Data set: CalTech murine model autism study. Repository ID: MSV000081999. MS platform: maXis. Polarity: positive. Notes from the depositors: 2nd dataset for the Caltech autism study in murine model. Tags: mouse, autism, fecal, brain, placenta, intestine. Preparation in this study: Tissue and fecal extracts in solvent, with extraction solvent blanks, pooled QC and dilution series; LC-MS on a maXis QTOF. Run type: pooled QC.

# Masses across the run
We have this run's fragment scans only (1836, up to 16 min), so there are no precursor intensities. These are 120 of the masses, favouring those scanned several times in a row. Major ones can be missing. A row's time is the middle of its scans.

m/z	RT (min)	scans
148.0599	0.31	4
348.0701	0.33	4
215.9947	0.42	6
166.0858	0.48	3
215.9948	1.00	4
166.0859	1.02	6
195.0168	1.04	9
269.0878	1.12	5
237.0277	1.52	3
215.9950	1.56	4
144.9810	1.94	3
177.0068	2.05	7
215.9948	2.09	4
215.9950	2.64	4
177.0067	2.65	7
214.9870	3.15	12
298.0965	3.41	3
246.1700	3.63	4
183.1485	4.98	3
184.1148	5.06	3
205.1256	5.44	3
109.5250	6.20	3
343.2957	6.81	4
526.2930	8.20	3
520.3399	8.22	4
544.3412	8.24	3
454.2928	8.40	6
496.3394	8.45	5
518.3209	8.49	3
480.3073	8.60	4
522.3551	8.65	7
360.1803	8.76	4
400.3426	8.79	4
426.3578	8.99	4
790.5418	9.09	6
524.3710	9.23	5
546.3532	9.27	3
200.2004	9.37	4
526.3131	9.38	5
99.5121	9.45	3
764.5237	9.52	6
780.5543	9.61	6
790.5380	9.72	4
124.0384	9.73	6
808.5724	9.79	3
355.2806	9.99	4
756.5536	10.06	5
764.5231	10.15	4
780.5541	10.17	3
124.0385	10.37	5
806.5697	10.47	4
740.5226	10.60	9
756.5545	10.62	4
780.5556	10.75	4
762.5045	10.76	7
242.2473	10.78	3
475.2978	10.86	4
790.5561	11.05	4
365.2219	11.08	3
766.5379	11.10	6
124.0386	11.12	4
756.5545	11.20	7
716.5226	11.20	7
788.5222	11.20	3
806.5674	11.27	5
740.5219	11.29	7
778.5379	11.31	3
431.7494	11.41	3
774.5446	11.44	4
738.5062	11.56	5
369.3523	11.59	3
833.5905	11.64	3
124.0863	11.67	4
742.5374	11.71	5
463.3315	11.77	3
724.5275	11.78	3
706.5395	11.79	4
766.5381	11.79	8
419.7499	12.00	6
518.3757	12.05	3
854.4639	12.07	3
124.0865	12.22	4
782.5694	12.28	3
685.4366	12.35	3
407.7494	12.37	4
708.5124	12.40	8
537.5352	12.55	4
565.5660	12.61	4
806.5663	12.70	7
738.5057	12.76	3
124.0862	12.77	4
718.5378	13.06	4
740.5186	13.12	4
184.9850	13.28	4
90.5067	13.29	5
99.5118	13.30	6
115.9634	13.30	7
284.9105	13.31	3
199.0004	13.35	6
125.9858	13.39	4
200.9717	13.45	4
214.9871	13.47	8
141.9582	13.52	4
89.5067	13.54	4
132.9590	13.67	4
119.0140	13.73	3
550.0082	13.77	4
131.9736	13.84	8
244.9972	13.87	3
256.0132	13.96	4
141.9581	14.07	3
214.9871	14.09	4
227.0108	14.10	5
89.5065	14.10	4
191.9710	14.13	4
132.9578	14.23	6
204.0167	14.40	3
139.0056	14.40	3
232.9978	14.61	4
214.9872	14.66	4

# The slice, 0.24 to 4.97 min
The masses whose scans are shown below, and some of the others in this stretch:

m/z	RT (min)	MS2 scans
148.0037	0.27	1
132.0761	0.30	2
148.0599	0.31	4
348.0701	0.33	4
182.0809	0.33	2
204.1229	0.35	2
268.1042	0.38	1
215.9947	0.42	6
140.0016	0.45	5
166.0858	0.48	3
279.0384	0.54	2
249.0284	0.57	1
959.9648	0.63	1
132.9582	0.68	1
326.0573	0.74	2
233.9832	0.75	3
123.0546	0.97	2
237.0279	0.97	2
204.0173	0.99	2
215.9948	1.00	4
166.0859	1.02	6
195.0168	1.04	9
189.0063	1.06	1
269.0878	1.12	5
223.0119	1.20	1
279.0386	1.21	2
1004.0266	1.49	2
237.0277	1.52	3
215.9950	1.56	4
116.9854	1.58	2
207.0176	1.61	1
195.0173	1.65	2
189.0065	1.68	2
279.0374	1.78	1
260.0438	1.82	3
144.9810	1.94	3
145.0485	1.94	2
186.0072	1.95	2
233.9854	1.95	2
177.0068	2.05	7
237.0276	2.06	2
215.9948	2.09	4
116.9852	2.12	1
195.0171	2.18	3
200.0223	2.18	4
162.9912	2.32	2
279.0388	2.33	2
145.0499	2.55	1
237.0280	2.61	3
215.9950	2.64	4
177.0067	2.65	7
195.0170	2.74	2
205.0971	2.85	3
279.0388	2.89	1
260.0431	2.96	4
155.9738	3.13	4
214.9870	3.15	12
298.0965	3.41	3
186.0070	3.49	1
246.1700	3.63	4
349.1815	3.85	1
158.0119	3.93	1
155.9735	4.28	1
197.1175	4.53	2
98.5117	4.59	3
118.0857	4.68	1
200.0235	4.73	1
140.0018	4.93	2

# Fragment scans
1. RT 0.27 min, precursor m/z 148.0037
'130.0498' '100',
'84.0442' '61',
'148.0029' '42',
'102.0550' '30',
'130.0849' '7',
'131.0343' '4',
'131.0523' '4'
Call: Tentative composition C2H7NNaO3S+. This ion alone may not settle the call.

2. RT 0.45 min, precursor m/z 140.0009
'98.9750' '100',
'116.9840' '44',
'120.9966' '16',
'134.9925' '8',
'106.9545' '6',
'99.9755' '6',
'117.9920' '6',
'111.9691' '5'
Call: Reads as inorganic or metal-containing ion. Confidence 0.80.

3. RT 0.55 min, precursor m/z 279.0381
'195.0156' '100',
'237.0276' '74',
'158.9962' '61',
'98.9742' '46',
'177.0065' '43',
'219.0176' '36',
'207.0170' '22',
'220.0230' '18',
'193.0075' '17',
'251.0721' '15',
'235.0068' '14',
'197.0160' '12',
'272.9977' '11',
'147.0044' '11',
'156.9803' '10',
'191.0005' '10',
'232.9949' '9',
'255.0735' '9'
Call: Neutral losses: C2H2O to 237.0276, C2H4O2 to 219.0176, C6H12O6 to 98.9742. Candidate ion formulas, none certain: C8H12N2O7P+, score 0.13. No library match.

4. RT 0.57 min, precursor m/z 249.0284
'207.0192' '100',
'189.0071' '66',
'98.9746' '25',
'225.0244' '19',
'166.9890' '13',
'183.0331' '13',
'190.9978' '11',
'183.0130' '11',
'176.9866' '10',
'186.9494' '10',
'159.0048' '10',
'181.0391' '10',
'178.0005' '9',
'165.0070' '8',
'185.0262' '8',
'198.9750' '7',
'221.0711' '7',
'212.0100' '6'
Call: Neutral losses: C2H4O2 to 189.0071. Candidate ion formulas, none certain: C5H15O7P2+, score 0.39; C6H9N4O5S+, score 0.17. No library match.

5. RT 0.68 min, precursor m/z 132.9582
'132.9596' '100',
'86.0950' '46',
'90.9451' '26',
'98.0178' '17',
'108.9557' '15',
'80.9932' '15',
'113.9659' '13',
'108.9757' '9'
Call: Probably not a sample metabolite as such: iron adduct ion, FeC2H5O3+. Confidence 0.97.

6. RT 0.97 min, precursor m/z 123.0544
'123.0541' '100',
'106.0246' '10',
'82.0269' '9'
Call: Tentative composition C6H7N2O+. This scan alone may not settle the call.

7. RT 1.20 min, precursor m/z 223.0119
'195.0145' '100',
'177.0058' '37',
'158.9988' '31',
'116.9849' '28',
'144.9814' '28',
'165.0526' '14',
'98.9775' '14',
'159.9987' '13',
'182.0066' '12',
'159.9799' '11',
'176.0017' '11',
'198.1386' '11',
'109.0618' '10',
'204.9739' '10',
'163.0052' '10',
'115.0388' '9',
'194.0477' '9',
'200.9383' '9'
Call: Neutral losses: CH2O2 to 177.0058. No confident formula. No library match.

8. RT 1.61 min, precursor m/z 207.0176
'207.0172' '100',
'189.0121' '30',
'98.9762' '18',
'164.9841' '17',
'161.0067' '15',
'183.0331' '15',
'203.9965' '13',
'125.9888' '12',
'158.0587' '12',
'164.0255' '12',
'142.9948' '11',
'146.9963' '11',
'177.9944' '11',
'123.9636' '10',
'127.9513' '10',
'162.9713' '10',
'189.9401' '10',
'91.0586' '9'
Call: Neutral losses: C2H4O2 to 146.9963. No confident formula. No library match.

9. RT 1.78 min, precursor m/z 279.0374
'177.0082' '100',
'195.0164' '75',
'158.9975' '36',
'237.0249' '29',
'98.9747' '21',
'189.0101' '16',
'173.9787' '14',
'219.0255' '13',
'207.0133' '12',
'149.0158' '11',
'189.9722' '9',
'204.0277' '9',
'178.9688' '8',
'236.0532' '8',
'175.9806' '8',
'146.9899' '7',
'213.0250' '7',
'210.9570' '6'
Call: Neutral losses: C2H2O to 237.0249, C6H12O6 to 98.9747. No confident formula. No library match.

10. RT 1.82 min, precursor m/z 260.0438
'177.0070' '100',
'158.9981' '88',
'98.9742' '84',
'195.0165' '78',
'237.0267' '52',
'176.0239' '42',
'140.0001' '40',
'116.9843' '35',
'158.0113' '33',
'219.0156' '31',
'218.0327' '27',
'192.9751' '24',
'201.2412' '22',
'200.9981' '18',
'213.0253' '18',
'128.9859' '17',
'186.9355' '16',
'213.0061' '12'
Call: Probably not a sample metabolite as such: calcium adduct ion, CaC8H14NO6+. Confidence 0.95.

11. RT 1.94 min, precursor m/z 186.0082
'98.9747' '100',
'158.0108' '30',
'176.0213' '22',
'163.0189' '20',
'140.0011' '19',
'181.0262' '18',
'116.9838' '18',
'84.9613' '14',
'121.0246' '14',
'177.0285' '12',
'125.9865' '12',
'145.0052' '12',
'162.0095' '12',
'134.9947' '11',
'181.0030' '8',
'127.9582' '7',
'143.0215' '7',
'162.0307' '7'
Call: Probably not a sample metabolite as such: calcium adduct ion, CaC6H7N2ONa+. This scan alone may not settle the call. Confidence 0.89.

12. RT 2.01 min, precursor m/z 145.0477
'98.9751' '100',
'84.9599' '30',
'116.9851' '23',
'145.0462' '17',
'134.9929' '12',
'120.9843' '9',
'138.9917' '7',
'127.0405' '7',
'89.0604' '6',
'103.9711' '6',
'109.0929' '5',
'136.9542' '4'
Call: Reads as inorganic or metal-containing ion. Confidence 0.80.

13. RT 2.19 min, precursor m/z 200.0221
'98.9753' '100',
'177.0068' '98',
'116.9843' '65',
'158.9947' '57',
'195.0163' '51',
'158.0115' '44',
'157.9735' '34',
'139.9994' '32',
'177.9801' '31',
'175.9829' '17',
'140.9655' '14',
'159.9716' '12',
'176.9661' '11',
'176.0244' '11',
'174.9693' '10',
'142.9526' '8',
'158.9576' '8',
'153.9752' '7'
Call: Probably not a sample metabolite as such: calcium adduct ion, CaC6H10NO4+. Confidence 0.97.

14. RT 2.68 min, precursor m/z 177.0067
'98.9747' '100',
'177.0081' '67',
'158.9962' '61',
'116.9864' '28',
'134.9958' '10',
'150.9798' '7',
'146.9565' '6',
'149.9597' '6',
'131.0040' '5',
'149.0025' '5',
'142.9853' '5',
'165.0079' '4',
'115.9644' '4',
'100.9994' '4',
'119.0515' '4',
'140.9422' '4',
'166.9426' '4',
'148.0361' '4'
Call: Reads as inorganic or metal-containing ion. Confidence 0.80.

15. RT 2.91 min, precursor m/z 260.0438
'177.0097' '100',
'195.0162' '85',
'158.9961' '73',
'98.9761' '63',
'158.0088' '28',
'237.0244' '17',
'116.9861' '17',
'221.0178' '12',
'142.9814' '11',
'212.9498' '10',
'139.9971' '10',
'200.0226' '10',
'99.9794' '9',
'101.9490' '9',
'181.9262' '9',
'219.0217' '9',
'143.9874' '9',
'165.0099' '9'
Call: Probably not a sample metabolite as such: calcium adduct ion, CaC8H14NO6+. Confidence 0.95.

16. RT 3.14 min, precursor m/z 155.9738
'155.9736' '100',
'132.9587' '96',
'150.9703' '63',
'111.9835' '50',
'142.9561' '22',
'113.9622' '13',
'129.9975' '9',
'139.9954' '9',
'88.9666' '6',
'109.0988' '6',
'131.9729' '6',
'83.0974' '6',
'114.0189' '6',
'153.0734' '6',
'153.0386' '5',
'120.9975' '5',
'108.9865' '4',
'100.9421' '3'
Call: Reads as inorganic or metal-containing ion. Confidence 0.80.

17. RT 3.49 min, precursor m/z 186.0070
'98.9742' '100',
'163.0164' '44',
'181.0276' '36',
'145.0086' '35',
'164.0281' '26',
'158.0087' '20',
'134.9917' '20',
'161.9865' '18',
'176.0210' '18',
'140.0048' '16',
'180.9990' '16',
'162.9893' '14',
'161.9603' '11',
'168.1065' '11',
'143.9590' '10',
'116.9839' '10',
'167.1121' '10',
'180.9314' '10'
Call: Neutral losses: C3H6 to 143.9590. No confident formula. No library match.

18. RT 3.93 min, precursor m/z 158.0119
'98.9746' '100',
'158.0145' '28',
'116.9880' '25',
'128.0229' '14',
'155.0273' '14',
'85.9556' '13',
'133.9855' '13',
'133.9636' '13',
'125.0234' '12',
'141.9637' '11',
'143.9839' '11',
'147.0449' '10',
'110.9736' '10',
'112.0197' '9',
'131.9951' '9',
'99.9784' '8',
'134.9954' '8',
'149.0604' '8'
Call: Composition C2H8NO5S+; not identified further. This ion alone may not settle the call.

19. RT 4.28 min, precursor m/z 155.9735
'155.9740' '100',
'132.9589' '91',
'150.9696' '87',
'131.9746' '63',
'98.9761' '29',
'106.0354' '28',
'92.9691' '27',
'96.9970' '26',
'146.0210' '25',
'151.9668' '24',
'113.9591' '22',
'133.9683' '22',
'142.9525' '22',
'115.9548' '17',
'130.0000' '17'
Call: Reads as inorganic or metal-containing ion. This scan alone may not settle the call. Confidence 0.74.

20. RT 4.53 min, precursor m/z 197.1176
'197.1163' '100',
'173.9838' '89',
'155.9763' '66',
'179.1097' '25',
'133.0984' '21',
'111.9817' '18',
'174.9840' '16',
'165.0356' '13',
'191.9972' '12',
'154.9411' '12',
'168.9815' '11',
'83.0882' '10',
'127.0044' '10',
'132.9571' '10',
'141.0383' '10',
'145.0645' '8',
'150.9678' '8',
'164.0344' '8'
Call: Composition C11H17O3+; not identified further. Much of the strong signal is not assigned to this ion.

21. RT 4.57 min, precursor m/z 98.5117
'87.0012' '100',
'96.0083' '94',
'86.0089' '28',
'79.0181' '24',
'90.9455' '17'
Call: No confident formula. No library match.

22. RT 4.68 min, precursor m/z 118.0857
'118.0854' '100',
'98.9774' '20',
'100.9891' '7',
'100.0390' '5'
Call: Tentative composition C5H12NO2+.

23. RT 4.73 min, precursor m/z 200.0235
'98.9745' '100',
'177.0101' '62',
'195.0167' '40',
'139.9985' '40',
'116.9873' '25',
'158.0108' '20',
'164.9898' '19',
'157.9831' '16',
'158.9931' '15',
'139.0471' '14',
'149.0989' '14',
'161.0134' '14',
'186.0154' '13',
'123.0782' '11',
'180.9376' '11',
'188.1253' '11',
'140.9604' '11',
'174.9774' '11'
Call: Probably not a sample metabolite as such: calcium adduct ion, CaC6H10NO4+. This scan alone may not settle the call. Confidence 0.94.

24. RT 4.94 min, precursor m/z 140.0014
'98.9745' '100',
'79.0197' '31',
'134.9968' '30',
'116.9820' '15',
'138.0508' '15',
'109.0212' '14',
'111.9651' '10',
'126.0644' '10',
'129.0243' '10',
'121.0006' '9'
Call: Reads as inorganic or metal-containing ion. Confidence 0.80.

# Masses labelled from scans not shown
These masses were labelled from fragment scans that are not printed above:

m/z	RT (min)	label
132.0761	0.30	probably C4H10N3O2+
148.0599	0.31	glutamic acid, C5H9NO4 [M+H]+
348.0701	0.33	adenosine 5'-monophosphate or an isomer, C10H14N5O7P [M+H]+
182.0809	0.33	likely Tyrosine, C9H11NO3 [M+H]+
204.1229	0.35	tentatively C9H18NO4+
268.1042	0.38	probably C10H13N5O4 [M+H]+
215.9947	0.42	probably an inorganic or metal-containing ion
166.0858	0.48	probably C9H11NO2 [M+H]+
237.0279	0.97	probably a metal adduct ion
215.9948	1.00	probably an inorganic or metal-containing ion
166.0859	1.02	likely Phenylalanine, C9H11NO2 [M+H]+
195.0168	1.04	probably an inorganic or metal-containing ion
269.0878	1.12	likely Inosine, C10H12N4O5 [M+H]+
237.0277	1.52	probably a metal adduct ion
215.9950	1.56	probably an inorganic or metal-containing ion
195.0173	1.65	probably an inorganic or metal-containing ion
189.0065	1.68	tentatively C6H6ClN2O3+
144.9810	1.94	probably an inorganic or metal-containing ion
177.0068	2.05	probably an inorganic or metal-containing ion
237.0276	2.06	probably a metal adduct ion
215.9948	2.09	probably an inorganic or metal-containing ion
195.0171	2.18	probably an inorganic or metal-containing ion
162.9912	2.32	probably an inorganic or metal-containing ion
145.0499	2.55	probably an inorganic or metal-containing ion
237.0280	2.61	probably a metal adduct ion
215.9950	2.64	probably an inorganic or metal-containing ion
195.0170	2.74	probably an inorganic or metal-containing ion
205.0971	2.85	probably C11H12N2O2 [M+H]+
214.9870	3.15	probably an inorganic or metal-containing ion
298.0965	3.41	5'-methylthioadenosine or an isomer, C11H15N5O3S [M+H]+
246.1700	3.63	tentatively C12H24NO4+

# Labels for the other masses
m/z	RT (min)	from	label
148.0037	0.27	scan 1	tentatively C2H7NNaO3S+
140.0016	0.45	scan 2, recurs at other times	probably an inorganic or metal-containing ion (perhaps background, or a peak's tail)
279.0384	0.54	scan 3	unassigned
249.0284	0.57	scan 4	unassigned
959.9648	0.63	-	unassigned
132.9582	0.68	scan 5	probably an iron adduct ion
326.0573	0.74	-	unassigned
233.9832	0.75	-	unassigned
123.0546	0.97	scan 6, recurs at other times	tentatively C6H7N2O+ (perhaps background, or a peak's tail)
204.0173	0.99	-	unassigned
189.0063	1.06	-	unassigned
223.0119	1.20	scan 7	unassigned
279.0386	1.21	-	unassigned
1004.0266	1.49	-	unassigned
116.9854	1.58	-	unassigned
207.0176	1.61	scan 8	unassigned
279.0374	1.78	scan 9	unassigned
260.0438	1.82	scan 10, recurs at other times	probably a calcium adduct ion (perhaps background, or a peak's tail)
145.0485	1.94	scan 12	probably an inorganic or metal-containing ion
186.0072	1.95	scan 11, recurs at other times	probably a calcium adduct ion (perhaps background, or a peak's tail)
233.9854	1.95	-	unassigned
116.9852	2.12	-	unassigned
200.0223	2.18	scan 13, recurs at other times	probably a calcium adduct ion (perhaps background, or a peak's tail)
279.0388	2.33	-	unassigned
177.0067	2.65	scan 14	probably an inorganic or metal-containing ion
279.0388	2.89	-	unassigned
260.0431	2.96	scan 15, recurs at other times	probably a calcium adduct ion (perhaps background, or a peak's tail)
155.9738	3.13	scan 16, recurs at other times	probably an inorganic or metal-containing ion (perhaps background, or a peak's tail)
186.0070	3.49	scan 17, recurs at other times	unassigned (perhaps background, or a peak's tail)
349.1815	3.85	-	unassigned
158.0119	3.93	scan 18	probably C2H8NO5S+
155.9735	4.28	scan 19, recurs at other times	probably an inorganic or metal-containing ion (perhaps background, or a peak's tail)
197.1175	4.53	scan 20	probably C11H17O3+ (the spectrum may be mixed)
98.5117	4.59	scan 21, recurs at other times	unassigned (perhaps background, or a peak's tail)
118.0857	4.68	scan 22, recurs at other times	tentatively C5H12NO2+ (perhaps background, or a peak's tail)
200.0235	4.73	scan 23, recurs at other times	probably a calcium adduct ion (perhaps background, or a peak's tail)
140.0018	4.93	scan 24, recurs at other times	probably an inorganic or metal-containing ion (perhaps background, or a peak's tail)